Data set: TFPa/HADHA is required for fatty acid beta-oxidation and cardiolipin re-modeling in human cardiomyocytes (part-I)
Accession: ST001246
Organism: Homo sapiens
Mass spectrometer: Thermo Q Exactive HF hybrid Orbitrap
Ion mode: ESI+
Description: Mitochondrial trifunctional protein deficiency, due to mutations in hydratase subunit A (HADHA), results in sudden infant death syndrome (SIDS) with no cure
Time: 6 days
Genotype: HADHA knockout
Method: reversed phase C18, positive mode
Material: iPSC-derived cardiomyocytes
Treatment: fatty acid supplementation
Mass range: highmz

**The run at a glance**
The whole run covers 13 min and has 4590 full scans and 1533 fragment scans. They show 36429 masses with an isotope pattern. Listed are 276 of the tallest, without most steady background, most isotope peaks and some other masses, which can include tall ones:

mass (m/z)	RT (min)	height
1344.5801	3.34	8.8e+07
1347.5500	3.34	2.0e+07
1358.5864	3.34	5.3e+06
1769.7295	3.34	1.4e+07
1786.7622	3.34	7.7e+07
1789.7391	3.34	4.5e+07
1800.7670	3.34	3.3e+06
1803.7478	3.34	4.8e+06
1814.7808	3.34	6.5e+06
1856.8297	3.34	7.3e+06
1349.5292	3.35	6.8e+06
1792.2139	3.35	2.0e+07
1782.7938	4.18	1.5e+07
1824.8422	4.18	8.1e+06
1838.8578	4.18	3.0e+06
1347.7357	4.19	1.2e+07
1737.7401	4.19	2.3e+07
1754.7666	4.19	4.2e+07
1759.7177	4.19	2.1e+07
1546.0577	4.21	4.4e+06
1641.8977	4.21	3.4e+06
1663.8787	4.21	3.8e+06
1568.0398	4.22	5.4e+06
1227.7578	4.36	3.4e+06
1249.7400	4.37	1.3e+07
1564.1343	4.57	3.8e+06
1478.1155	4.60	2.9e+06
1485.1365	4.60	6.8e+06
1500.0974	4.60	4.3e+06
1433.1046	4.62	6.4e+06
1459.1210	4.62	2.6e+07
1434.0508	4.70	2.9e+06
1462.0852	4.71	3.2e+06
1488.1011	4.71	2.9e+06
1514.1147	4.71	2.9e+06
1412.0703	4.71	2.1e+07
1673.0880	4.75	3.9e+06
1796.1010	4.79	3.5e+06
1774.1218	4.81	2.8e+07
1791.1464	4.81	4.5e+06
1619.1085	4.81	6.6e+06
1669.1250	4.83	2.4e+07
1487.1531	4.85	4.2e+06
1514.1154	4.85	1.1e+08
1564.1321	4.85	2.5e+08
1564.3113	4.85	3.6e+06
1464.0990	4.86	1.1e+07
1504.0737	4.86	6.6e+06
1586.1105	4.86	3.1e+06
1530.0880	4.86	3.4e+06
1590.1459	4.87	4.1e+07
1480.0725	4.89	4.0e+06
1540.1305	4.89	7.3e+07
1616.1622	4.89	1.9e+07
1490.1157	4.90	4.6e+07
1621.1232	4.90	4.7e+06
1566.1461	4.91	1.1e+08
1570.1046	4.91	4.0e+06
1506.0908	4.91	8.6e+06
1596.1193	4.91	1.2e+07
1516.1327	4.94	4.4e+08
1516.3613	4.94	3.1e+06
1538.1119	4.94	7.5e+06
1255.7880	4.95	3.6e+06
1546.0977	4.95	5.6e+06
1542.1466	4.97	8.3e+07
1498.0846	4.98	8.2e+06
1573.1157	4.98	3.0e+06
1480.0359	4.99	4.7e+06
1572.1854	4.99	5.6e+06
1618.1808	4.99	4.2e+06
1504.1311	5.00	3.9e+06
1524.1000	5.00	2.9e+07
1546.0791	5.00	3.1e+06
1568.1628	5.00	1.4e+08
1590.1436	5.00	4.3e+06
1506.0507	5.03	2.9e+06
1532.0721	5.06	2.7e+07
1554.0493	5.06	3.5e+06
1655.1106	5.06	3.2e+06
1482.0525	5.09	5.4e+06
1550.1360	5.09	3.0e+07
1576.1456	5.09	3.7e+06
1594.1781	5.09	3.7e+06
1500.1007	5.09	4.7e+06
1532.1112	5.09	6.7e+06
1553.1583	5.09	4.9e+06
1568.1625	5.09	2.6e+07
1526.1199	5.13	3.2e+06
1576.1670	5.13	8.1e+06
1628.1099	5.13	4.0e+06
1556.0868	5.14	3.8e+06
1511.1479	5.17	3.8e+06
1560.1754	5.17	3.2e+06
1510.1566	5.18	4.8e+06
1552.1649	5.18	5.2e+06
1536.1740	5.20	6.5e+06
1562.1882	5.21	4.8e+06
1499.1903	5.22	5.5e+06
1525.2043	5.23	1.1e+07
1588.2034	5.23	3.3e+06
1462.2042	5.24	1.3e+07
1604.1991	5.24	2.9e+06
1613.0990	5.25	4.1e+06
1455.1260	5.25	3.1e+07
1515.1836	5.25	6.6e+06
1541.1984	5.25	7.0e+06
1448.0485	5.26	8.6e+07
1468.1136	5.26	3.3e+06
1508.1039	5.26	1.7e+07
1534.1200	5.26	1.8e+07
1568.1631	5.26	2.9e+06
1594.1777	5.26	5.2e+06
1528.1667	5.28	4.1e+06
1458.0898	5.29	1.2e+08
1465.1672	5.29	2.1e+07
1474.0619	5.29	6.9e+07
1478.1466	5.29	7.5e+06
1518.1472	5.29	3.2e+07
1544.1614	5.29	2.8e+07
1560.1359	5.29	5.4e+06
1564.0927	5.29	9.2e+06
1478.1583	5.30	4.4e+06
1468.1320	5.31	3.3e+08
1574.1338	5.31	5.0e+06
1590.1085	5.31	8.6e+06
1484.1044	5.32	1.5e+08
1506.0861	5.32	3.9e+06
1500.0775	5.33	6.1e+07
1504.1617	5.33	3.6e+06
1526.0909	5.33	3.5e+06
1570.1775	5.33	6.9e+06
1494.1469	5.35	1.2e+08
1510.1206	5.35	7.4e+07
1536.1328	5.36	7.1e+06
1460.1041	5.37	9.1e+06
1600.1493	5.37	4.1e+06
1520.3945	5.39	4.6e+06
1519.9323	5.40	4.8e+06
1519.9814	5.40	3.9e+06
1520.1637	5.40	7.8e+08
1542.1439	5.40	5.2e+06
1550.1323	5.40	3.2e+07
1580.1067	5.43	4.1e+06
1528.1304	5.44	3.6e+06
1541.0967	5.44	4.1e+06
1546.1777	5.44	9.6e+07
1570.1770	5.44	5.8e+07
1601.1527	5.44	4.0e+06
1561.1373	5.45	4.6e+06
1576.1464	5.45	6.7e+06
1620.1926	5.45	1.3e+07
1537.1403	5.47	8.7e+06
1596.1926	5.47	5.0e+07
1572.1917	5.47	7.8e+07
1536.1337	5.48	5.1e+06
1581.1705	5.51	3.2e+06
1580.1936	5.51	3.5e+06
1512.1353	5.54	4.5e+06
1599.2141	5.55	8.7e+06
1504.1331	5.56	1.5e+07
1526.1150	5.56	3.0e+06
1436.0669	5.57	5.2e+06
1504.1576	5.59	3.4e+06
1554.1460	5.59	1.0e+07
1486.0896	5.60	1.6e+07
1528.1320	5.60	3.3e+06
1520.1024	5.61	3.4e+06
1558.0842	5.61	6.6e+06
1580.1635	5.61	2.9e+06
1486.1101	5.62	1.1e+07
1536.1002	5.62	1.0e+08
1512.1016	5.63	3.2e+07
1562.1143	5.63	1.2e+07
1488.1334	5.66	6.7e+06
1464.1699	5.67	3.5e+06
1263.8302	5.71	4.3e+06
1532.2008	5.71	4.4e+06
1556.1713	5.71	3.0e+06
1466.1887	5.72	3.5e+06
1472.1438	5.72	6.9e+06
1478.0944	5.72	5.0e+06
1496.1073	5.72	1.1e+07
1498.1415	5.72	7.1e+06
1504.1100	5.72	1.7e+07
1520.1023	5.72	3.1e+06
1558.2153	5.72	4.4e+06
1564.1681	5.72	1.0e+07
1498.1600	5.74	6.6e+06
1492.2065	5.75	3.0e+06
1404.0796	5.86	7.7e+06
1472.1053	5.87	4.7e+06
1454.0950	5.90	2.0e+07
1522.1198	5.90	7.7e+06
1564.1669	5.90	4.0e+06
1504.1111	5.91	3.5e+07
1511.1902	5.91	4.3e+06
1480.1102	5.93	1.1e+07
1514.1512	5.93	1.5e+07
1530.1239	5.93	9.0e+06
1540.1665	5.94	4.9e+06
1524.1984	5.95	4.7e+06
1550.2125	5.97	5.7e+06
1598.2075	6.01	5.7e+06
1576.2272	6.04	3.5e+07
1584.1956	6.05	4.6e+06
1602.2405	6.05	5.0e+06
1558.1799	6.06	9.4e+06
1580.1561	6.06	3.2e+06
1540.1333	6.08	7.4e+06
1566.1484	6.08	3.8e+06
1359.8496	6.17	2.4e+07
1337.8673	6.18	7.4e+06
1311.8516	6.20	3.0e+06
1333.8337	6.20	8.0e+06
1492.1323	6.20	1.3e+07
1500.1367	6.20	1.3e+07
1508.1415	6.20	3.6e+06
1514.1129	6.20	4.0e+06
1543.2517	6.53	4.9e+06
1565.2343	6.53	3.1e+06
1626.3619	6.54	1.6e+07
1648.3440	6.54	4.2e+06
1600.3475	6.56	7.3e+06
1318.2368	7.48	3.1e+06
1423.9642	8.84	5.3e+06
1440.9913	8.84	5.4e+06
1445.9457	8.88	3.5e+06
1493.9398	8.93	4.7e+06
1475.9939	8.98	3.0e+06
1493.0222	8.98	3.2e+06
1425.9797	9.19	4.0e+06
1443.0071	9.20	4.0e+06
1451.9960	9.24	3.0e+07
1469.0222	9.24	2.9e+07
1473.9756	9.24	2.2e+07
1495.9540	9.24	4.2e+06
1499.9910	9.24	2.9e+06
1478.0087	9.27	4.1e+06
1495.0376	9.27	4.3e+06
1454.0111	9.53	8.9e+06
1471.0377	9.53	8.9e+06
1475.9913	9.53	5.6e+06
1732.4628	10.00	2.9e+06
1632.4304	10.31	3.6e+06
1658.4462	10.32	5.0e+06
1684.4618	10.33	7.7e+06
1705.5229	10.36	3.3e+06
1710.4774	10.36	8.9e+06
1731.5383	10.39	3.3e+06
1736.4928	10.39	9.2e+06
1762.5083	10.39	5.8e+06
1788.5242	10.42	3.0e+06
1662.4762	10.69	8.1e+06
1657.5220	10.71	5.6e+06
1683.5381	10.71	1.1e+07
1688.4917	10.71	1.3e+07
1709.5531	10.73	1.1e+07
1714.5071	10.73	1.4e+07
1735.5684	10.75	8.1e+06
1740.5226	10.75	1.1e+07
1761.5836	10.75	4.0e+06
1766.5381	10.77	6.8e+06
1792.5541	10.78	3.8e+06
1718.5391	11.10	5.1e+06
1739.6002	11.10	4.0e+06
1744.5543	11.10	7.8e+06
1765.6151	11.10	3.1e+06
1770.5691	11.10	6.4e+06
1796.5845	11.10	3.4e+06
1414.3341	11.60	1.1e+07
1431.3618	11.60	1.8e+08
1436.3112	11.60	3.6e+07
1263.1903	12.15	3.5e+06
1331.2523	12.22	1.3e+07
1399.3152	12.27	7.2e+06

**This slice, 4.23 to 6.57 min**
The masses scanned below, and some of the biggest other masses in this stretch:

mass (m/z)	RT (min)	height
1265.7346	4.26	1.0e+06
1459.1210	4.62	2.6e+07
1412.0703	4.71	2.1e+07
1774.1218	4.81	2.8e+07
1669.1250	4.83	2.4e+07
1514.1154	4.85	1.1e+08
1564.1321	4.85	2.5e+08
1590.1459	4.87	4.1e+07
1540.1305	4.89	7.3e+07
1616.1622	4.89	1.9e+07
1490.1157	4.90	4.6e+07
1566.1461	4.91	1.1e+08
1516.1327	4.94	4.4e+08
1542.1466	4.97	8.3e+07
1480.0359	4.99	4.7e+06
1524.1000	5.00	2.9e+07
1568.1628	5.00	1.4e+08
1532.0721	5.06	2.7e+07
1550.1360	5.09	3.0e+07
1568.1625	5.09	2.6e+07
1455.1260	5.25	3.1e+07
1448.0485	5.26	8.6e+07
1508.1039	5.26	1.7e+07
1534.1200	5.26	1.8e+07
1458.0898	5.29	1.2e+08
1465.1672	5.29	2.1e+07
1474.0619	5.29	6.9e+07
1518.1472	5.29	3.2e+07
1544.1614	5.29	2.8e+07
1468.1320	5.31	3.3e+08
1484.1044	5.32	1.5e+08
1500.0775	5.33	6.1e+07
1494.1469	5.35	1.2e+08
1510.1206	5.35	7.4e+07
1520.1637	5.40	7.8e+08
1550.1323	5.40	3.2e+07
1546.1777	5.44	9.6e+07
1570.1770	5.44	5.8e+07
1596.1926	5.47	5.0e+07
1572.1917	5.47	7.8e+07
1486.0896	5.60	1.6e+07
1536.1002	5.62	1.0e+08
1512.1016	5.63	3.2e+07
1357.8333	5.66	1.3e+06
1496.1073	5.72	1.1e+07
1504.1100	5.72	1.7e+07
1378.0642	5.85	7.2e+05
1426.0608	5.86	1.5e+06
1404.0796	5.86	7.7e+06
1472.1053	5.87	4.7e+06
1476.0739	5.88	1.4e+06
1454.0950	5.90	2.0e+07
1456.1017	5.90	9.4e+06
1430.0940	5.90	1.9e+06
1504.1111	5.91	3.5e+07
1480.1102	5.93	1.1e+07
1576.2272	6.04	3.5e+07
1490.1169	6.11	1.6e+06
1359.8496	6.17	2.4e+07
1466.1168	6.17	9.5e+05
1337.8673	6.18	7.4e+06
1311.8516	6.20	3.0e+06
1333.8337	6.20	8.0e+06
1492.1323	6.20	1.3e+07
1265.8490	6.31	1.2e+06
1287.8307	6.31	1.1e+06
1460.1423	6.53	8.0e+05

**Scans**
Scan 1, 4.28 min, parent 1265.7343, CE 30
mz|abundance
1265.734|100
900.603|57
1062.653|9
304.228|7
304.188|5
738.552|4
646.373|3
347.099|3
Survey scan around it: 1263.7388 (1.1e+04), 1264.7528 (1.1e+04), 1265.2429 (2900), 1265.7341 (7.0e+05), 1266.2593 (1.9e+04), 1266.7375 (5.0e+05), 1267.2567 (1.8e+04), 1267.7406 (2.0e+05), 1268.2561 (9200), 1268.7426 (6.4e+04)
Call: Ion formula probably C60H110N2NaO24+. Estimated probability 0.71.
Peak formulas, by exact mass:
- m/z 304.188 C16H27NNaO3+
- m/z 304.228 C19H30NO2+
- m/z 1062.653 C52H97NNaO19+
- m/z 1265.734 C60H110N2NaO24+ precursor

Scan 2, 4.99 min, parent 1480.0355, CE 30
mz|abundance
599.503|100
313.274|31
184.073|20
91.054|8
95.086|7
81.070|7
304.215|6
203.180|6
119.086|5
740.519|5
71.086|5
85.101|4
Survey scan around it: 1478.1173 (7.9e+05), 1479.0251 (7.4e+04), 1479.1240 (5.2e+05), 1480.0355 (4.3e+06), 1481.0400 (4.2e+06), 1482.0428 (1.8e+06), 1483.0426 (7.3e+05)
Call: Small ions: 119.086 C9H11+, 95.086 C7H11+, 91.054 C7H7+, 81.070 C6H9+. No confident formula. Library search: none.

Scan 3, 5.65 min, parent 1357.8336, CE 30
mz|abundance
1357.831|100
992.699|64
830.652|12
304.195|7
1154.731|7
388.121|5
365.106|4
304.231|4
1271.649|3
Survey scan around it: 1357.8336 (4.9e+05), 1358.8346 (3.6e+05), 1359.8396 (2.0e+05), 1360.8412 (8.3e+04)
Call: Ion formula probably C68H122N2NaO23+. Another ion of the same compound would help confirm this. Estimated probability 0.73.
Peak formulas, by exact mass:
- m/z 304.195 C21H24N2+•
- m/z 388.121 C14H23NNaO10+
- m/z 1154.731 C65H104NO16+
- m/z 1357.831 C68H122N2NaO23+ precursor

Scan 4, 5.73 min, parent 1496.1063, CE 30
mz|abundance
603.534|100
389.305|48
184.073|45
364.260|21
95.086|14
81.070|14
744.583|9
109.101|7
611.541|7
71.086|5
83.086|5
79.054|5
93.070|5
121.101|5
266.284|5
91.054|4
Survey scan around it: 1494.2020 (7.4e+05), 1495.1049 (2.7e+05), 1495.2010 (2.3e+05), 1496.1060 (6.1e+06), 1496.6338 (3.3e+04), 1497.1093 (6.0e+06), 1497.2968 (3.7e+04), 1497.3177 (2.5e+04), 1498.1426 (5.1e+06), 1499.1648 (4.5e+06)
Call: Small ions: 109.101 C8H13+, 95.086 C7H11+, 81.070 C6H9+, 71.086 C5H11+. No confident formula. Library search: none.

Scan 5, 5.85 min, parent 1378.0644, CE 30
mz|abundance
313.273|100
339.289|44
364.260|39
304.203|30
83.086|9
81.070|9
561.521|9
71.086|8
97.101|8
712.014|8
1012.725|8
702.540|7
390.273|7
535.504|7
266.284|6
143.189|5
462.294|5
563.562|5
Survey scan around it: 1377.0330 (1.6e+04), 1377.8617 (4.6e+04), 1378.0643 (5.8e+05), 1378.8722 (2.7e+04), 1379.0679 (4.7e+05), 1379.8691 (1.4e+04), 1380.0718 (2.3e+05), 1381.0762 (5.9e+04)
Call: Small ions: 97.101 C7H13+, 83.086 C6H11+, 81.070 C6H9+, 71.086 C5H11+. No confident formula. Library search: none.

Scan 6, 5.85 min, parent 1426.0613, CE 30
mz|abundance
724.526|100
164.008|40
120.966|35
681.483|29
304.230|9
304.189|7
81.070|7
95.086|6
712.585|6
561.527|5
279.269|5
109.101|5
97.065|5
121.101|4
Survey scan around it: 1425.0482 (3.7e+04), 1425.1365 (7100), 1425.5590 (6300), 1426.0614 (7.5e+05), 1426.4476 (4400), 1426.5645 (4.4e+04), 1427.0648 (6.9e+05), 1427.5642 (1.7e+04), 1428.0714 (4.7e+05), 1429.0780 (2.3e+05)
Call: Small ions: 95.086 C7H11+, 81.070 C6H9+. No confident formula. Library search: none.

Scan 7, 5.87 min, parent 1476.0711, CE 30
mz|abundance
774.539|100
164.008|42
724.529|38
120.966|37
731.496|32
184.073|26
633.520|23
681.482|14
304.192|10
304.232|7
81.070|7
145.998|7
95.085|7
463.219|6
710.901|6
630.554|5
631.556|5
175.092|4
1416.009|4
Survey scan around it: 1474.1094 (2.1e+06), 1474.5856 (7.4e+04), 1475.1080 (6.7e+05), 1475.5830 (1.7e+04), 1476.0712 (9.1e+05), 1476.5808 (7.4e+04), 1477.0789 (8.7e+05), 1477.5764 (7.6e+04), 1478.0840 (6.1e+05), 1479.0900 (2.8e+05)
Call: Small ions: 95.085 C7H11+, 81.070 C6H9+. No confident formula. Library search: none.

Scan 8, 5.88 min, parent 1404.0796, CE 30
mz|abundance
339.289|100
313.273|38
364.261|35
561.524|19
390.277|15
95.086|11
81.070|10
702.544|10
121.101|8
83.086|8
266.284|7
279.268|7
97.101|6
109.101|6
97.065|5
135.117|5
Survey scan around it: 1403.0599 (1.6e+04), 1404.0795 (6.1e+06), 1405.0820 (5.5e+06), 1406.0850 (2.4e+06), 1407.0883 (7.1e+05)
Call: Small ions: 121.101 C9H13+, 109.101 C8H13+, 97.101 C7H13+, 95.086 C7H11+, 83.086 C6H11+, 81.070 C6H9+. No confident formula. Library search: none.

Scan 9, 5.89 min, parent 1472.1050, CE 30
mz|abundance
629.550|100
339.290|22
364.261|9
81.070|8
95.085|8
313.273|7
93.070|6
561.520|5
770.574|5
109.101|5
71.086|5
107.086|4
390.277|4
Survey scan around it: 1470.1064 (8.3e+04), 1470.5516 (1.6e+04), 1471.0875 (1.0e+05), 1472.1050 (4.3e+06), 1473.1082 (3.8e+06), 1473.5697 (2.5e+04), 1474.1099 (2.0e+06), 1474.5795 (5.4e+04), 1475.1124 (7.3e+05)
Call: Small ions: 95.085 C7H11+, 93.070 C7H9+, 81.070 C6H9+. No confident formula. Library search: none.

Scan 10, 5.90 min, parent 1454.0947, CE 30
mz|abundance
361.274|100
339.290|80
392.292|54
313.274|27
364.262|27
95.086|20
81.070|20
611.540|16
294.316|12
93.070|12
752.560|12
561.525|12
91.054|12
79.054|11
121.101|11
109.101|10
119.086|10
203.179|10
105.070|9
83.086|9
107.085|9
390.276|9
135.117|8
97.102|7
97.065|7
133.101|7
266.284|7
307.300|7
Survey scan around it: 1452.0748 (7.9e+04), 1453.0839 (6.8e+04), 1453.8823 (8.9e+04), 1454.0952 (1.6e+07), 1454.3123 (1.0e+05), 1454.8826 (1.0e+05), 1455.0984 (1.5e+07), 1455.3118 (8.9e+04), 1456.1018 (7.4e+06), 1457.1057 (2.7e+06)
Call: Small ions: 135.117 C10H15+, 133.101 C10H13+, 121.101 C9H13+, 119.086 C9H11+, 109.101 C8H13+, 107.085 C8H11+, 105.070 C8H9+, 97.102 C7H13+, 97.065 C6H9O+, 95.086 C7H11+, 93.070 C7H9+, 91.054 C7H7+, 83.086 C6H11+, 81.070 C6H9+, 79.054 C6H7+. No confident formula. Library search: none.

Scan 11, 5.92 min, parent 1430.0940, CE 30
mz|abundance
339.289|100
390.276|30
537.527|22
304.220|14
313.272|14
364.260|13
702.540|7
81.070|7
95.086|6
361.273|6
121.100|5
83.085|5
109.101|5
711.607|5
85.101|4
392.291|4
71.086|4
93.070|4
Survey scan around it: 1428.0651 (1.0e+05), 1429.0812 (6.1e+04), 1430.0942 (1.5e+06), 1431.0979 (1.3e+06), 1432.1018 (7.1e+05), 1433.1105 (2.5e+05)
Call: Small ions: 95.086 C7H11+, 83.085 C6H11+, 81.070 C6H9+. No confident formula. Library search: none.

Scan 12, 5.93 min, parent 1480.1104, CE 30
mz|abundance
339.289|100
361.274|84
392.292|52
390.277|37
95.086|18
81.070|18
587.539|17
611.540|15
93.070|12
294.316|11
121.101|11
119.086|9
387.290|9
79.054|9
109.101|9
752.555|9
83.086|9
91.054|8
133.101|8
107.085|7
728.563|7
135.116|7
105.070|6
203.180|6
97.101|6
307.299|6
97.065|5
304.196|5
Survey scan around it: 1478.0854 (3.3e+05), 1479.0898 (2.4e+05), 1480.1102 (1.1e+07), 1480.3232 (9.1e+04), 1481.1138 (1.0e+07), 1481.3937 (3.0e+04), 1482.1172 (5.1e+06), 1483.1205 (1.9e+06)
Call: Small ions: 135.116 C10H15+, 133.101 C10H13+, 121.101 C9H13+, 119.086 C9H11+, 109.101 C8H13+, 107.085 C8H11+, 105.070 C8H9+, 97.101 C7H13+, 95.086 C7H11+, 93.070 C7H9+, 91.054 C7H7+, 83.086 C6H11+, 81.070 C6H9+, 79.054 C6H7+. No confident formula. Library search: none.

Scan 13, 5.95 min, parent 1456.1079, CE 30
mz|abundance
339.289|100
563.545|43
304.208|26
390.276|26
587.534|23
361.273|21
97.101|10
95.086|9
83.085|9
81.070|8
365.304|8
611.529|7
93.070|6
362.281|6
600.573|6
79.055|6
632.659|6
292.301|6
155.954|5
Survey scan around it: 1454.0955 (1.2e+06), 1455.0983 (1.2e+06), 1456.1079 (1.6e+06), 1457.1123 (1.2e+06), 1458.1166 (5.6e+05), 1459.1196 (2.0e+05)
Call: Small ions: 97.101 C7H13+, 95.086 C7H11+, 93.070 C7H9+, 83.085 C6H11+, 81.070 C6H9+, 79.055 C6H7+. No confident formula. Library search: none.

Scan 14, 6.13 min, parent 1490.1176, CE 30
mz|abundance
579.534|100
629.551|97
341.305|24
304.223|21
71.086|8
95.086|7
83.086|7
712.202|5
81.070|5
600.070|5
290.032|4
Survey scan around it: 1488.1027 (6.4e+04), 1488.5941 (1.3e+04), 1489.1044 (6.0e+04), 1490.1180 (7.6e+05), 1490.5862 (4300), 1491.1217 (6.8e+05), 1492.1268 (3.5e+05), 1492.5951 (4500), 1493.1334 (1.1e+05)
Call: Small ions: 95.086 C7H11+, 83.086 C6H11+, 71.086 C5H11+. No confident formula. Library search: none.

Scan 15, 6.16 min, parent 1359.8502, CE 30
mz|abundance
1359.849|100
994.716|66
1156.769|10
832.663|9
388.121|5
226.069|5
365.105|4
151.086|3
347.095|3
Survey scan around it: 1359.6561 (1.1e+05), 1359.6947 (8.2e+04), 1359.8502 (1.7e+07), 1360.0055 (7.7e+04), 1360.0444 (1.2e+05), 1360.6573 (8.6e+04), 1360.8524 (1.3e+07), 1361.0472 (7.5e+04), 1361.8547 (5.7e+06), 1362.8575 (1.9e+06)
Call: [M+Na]+ of C68H124N2O23; a weak lead is CCCCCCCCC=CCCCCCCCCCCCCCC(=O)NC(COC1OC(CO)C(OC2OC(CO)C(O)C(OC3OC(CO)C(O)C(OC4OC(CO)C(O)C(O)C4O)C3NC(C)=O)C2O)C(O)C1O)C(O)C=CCCCCCCCCCCCCC or something close to it. Estimated probability 0.51. Likely class: Sphingolipids.
Peak formulas, by exact mass:
- m/z 151.086 C8H11N2O+
- m/z 226.069 C8H13NNaO5+
- m/z 347.095 C12H20NaO10+
- m/z 388.121 C14H23NNaO10+
- m/z 1156.769 C60H111NNaO18+
- m/z 1359.849 C68H124N2NaO23+ precursor

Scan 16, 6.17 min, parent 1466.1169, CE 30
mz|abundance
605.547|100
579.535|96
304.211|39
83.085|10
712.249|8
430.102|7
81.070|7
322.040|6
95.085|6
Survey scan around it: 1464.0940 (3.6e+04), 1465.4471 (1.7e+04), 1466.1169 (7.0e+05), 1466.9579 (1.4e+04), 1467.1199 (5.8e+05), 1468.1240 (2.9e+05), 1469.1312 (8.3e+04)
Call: Small ions: 95.085 C7H11+, 83.085 C6H11+, 81.070 C6H9+. No confident formula. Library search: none.

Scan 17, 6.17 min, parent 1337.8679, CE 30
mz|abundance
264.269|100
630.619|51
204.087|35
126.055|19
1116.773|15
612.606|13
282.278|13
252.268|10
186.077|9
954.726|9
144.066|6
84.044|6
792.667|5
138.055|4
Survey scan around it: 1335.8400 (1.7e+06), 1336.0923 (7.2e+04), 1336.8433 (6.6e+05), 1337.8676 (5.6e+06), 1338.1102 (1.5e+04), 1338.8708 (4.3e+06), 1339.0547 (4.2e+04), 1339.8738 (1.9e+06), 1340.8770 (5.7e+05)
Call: Comes out with scan 15, and together they fit one molecule, C68H124N2O23, as [M+Na]+ there and [M+H]+ here. So this ion is probably C68H125N2O23+.
Candidates for C68H124N2O23 [M+H]+, with the chance of each:
- Gb4Cer d18:1/24:1, CCCCCCCCC=CCCCCCCCCCCCCCC(=O)NC(COC1OC(CO)C(OC2OC(CO)C(OC3OC(CO)C(O)C(OC4OC(CO)C(O)C(O)C4NC(C)=O)C3O)C(O)C2O)C(O)C1O)C(O)C=CCCCCCCCCCCCCC, p=11%
- GA1 d18:1/24:1, CCCCCCCCC=CCCCCCCCCCCCCCC(=O)NC(COC1OC(CO)C(OC2OC(CO)C(OC3OC(CO)C(O)C(OC4OC(CO)C(O)C(O)C4O)C3NC(C)=O)C(O)C2O)C(O)C1O)C(O)C=CCCCCCCCCCCCCC, p=3%
- none of these, p=86%
Peak formulas, by exact mass:
- m/z 84.044 C4H6NO+
- m/z 126.055 C6H8NO2+
- m/z 138.055 C7H8NO2+
- m/z 144.066 C6H10NO3+
- m/z 186.077 C8H12NO4+
- m/z 204.087 C8H14NO5+
- m/z 252.268 C17H34N+
- m/z 264.269 C18H34N+
- m/z 282.278 C18H36NO+
- m/z 954.726 C54H100NO12+
- m/z 1116.773 C60H110NO17+

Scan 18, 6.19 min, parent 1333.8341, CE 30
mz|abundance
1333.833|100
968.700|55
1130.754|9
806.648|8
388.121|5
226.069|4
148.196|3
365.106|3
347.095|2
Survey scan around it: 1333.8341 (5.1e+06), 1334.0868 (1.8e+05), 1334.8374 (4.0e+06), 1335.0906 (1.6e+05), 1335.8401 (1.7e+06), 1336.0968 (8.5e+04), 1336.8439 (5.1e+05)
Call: [M+Na]+ of C66H122N2O23; a weak lead is CCCCCCCCCCCCCC=CC(O)C(COC1OC(CO)C(OC2OC(CO)C(O)C(OC3OC(CO)C(O)C(OC4OC(CO)C(O)C(O)C4O)C3NC(C)=O)C2O)C(O)C1O)NC(=O)CCCCCCCCCCCCCCCCCCCCC or something close to it. Estimated probability 0.52. Likely class: Sphingolipids.
Peak formulas, by exact mass:
- m/z 226.069 C8H13NNaO5+
- m/z 347.095 C12H20NaO10+
- m/z 388.121 C14H23NNaO10+
- m/z 1130.754 C58H109NNaO18+
- m/z 1333.833 C66H122N2NaO23+ precursor

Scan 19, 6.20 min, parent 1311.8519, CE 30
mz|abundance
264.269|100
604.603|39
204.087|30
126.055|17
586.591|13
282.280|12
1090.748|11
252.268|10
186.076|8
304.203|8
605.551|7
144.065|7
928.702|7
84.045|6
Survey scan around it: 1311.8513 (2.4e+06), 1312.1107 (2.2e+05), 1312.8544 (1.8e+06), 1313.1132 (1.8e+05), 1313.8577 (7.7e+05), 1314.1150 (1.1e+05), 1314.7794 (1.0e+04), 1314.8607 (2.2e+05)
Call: Comes out with scan 18, and the two masses fit one molecule, C66H122N2O23, as [M+Na]+ there and [M+H]+ here. [M+H]+ of C66H122N2O23; a weak lead is GA1 d18:1/22:0, CCCCCCCCCCCCCC=CC(O)C(COC1OC(CO)C(OC2OC(CO)C(OC3OC(CO)C(O)C(OC4OC(CO)C(O)C(O)C4O)C3NC(C)=O)C(O)C2O)C(O)C1O)NC(=O)CCCCCCCCCCCCCCCCCCCCC or something close to it. Estimated probability 0.53. Likely class: Sphingolipids.
Peak formulas, by exact mass:
- m/z 84.045 C4H6NO+
- m/z 126.055 C6H8NO2+
- m/z 144.065 C6H10NO3+
- m/z 186.076 C8H12NO4+
- m/z 204.087 C8H14NO5+
- m/z 252.268 C17H34N+
- m/z 264.269 C18H34N+
- m/z 282.280 C18H36NO+
- m/z 1090.748 C54H108NO20+

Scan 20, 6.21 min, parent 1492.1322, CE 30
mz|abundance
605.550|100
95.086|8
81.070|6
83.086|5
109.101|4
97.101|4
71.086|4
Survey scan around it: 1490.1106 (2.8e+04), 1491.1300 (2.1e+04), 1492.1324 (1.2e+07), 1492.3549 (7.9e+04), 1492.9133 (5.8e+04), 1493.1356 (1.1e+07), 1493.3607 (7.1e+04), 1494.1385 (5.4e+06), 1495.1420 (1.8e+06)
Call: Small ions: 95.086 C7H11+, 83.086 C6H11+, 81.070 C6H9+. No confident formula. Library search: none.

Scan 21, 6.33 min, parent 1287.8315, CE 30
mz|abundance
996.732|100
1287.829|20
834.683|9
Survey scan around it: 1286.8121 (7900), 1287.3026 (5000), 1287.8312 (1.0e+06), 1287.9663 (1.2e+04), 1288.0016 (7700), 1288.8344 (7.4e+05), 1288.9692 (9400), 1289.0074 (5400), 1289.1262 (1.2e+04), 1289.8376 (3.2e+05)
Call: C65H120N2NaO21+; most likely C65H120N2O21 as [M+Na]+. No structure assigned. Estimated probability 0.82. Likely class: Sphingolipids.
Candidates for C65H120N2O21 [M+Na]+, with the chance of each:
- GM3 d18:1/24:0, CCCCCCCCCCCCCC=CC(O)C(COC1OC(CO)C(OC2OC(CO)C(O)C(OC3(C(=O)O)CC(O)C(NC(C)=O)C(C(O)C(O)CO)O3)C2O)C(O)C1O)NC(=O)CCCCCCCCCCCCCCCCCCCCCCC, p=14%
- CCCCCCCCCCCCCCCCCCCCCC=CC(O)C(COC1OC(CO)C(OC2OC(CO)C(O)C(OC3(C(=O)O)CC(O)C(NC(C)=O)C(C(O)C(O)CO)O3)C2O)C(O)C1O)NC(=O)CCCCCCCCCCCCCCC, p=5%
- CCCCCCCCCCCCCCCCCCCC=CC(O)C(COC1OC(CO)C(OC2OC(CO)C(O)C(OC3(C(=O)O)CC(O)C(NC(C)=O)C(C(O)C(O)CO)O3)C2O)C(O)C1O)NC(=O)CCCCCCCCCCCCCCCCC, p=4%
- GM3 d20:1/22:0, CCCCCCCCCCCCCCCC=CC(O)C(COC1OC(CO)C(OC2OC(CO)C(O)C(OC3(C(=O)O)CC(O)C(NC(C)=O)C(C(O)C(O)CO)O3)C2O)C(O)C1O)NC(=O)CCCCCCCCCCCCCCCCCCCCC, p=3%
- none of these, p=74%

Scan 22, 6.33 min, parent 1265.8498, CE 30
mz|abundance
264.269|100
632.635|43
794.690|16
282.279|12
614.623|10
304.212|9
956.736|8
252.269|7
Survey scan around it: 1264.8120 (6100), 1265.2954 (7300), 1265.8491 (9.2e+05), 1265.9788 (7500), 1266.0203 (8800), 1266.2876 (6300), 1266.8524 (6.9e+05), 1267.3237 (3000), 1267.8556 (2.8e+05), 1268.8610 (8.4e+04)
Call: Appears at about the same time as scan 21, and the two masses fit one molecule, C65H120N2O21, as [M+Na]+ there and [M+H]+ here. [M+H]+ of C65H120N2O21; a weak lead is GM3 d18:1/24:0, CCCCCCCCCCCCCC=CC(O)C(COC1OC(CO)C(OC2OC(CO)C(O)C(OC3(C(=O)O)CC(O)C(NC(C)=O)C(C(O)C(O)CO)O3)C2O)C(O)C1O)NC(=O)CCCCCCCCCCCCCCCCCCCCCCC or something close to it. Estimated probability 0.64. Likely class: Sphingolipids.
Peak formulas, by exact mass:
- m/z 252.269 C17H34N+
- m/z 264.269 C18H34N+
- m/z 282.279 C18H36NO+
- m/z 304.212 C15H30NO5+

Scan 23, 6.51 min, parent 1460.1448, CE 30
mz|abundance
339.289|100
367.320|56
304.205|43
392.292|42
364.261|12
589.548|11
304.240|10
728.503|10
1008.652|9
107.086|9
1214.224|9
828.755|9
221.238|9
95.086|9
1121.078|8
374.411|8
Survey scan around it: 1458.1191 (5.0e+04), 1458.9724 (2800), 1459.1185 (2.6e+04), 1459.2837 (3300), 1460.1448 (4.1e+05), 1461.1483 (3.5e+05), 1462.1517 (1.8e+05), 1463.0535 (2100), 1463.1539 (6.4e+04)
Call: Small ions: 107.086 C8H11+, 95.086 C7H11+. No confident formula. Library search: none.

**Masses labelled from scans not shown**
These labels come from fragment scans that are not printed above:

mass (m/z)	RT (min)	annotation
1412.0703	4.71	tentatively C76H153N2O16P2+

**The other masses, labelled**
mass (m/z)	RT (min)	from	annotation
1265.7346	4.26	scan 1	tentatively C60H110N2NaO24+
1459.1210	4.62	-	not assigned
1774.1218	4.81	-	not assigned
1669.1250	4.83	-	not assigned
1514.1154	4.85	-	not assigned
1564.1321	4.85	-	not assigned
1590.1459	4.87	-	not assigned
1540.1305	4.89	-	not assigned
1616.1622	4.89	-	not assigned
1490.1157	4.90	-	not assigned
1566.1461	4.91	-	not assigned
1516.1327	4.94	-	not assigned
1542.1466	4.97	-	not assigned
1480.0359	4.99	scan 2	not assigned
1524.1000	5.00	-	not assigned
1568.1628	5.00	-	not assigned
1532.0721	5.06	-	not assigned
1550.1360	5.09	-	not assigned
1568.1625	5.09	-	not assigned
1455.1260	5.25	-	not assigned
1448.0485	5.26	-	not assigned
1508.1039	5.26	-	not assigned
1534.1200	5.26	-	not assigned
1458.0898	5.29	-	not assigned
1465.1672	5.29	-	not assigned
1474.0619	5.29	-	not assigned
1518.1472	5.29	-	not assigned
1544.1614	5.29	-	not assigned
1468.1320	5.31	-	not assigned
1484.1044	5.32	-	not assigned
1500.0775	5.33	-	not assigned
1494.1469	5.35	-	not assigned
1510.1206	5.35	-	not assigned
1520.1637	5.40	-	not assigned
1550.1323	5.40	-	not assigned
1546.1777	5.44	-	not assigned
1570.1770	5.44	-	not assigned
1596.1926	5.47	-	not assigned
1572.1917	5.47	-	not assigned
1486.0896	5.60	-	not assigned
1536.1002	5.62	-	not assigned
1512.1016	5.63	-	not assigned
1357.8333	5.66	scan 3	tentatively C68H122N2NaO23+
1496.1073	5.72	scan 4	not assigned
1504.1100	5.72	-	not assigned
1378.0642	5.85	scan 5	not assigned
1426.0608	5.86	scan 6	not assigned
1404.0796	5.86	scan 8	not assigned
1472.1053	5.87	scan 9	not assigned
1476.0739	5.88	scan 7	not assigned
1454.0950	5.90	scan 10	not assigned
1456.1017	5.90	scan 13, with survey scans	probably an isotope peak of 1454.0950
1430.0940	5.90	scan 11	not assigned
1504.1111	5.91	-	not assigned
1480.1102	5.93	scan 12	not assigned
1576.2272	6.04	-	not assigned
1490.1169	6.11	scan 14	not assigned
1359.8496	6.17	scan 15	tentatively CCCCCCCCC=CCCCCCCCCCCCCCC(=O)NC(COC1OC(CO)C(OC2OC(CO)C(O)C(OC3OC(CO)C(O)C(OC4OC(CO)C(O)C(O)C4O)C3NC(C)=O)C2O)C(O)C1O)C(O)C=CCCCCCCCCCCCCC or an isomer, C68H124N2O23 [M+Na]+
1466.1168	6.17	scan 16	not assigned
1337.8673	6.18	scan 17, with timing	probably [M+H]+ of the molecule that gives 1359.8496 (C68H124N2O23)
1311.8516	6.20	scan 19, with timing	probably [M+H]+ of the molecule that gives 1333.8337 (C66H122N2O23)
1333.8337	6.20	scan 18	tentatively CCCCCCCCCCCCCC=CC(O)C(COC1OC(CO)C(OC2OC(CO)C(O)C(OC3OC(CO)C(O)C(OC4OC(CO)C(O)C(O)C4O)C3NC(C)=O)C2O)C(O)C1O)NC(=O)CCCCCCCCCCCCCCCCCCCCC or an isomer, C66H122N2O23 [M+Na]+
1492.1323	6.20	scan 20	not assigned
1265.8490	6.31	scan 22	tentatively GM3 d18:1/24:0 or an isomer, C65H120N2O21 [M+H]+
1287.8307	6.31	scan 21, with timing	probably [M+Na]+ of the molecule that gives 1265.8490 (tentatively GM3 d18:1/24:0 or an isomer)
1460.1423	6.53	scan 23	not assigned

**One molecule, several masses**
- At 6.17 min, 2 masses probably come from one molecule, tentatively CCCCCCCCC=CCCCCCCCCCCCCCC(=O)NC(COC1OC(CO)C(OC2OC(CO)C(O)C(OC3OC(CO)C(O)C(OC4OC(CO)C(O)C(O)C4O)C3NC(C)=O)C2O)C(O)C1O)C(O)C=CCCCCCCCCCCCCC or an isomer (C68H124N2O23): 1359.8496 [M+Na]+ and 1337.8673 [M+H]+.
- At 6.20 min, 2 masses probably come from one molecule, tentatively CCCCCCCCCCCCCC=CC(O)C(COC1OC(CO)C(OC2OC(CO)C(O)C(OC3OC(CO)C(O)C(OC4OC(CO)C(O)C(O)C4O)C3NC(C)=O)C2O)C(O)C1O)NC(=O)CCCCCCCCCCCCCCCCCCCCC or an isomer (C66H122N2O23): 1333.8337 [M+Na]+ and 1311.8516 [M+H]+.
- At 6.31 min, 2 masses probably come from one molecule, tentatively GM3 d18:1/24:0 or an isomer (C65H120N2O21): 1265.8490 [M+H]+ and 1287.8307 [M+Na]+.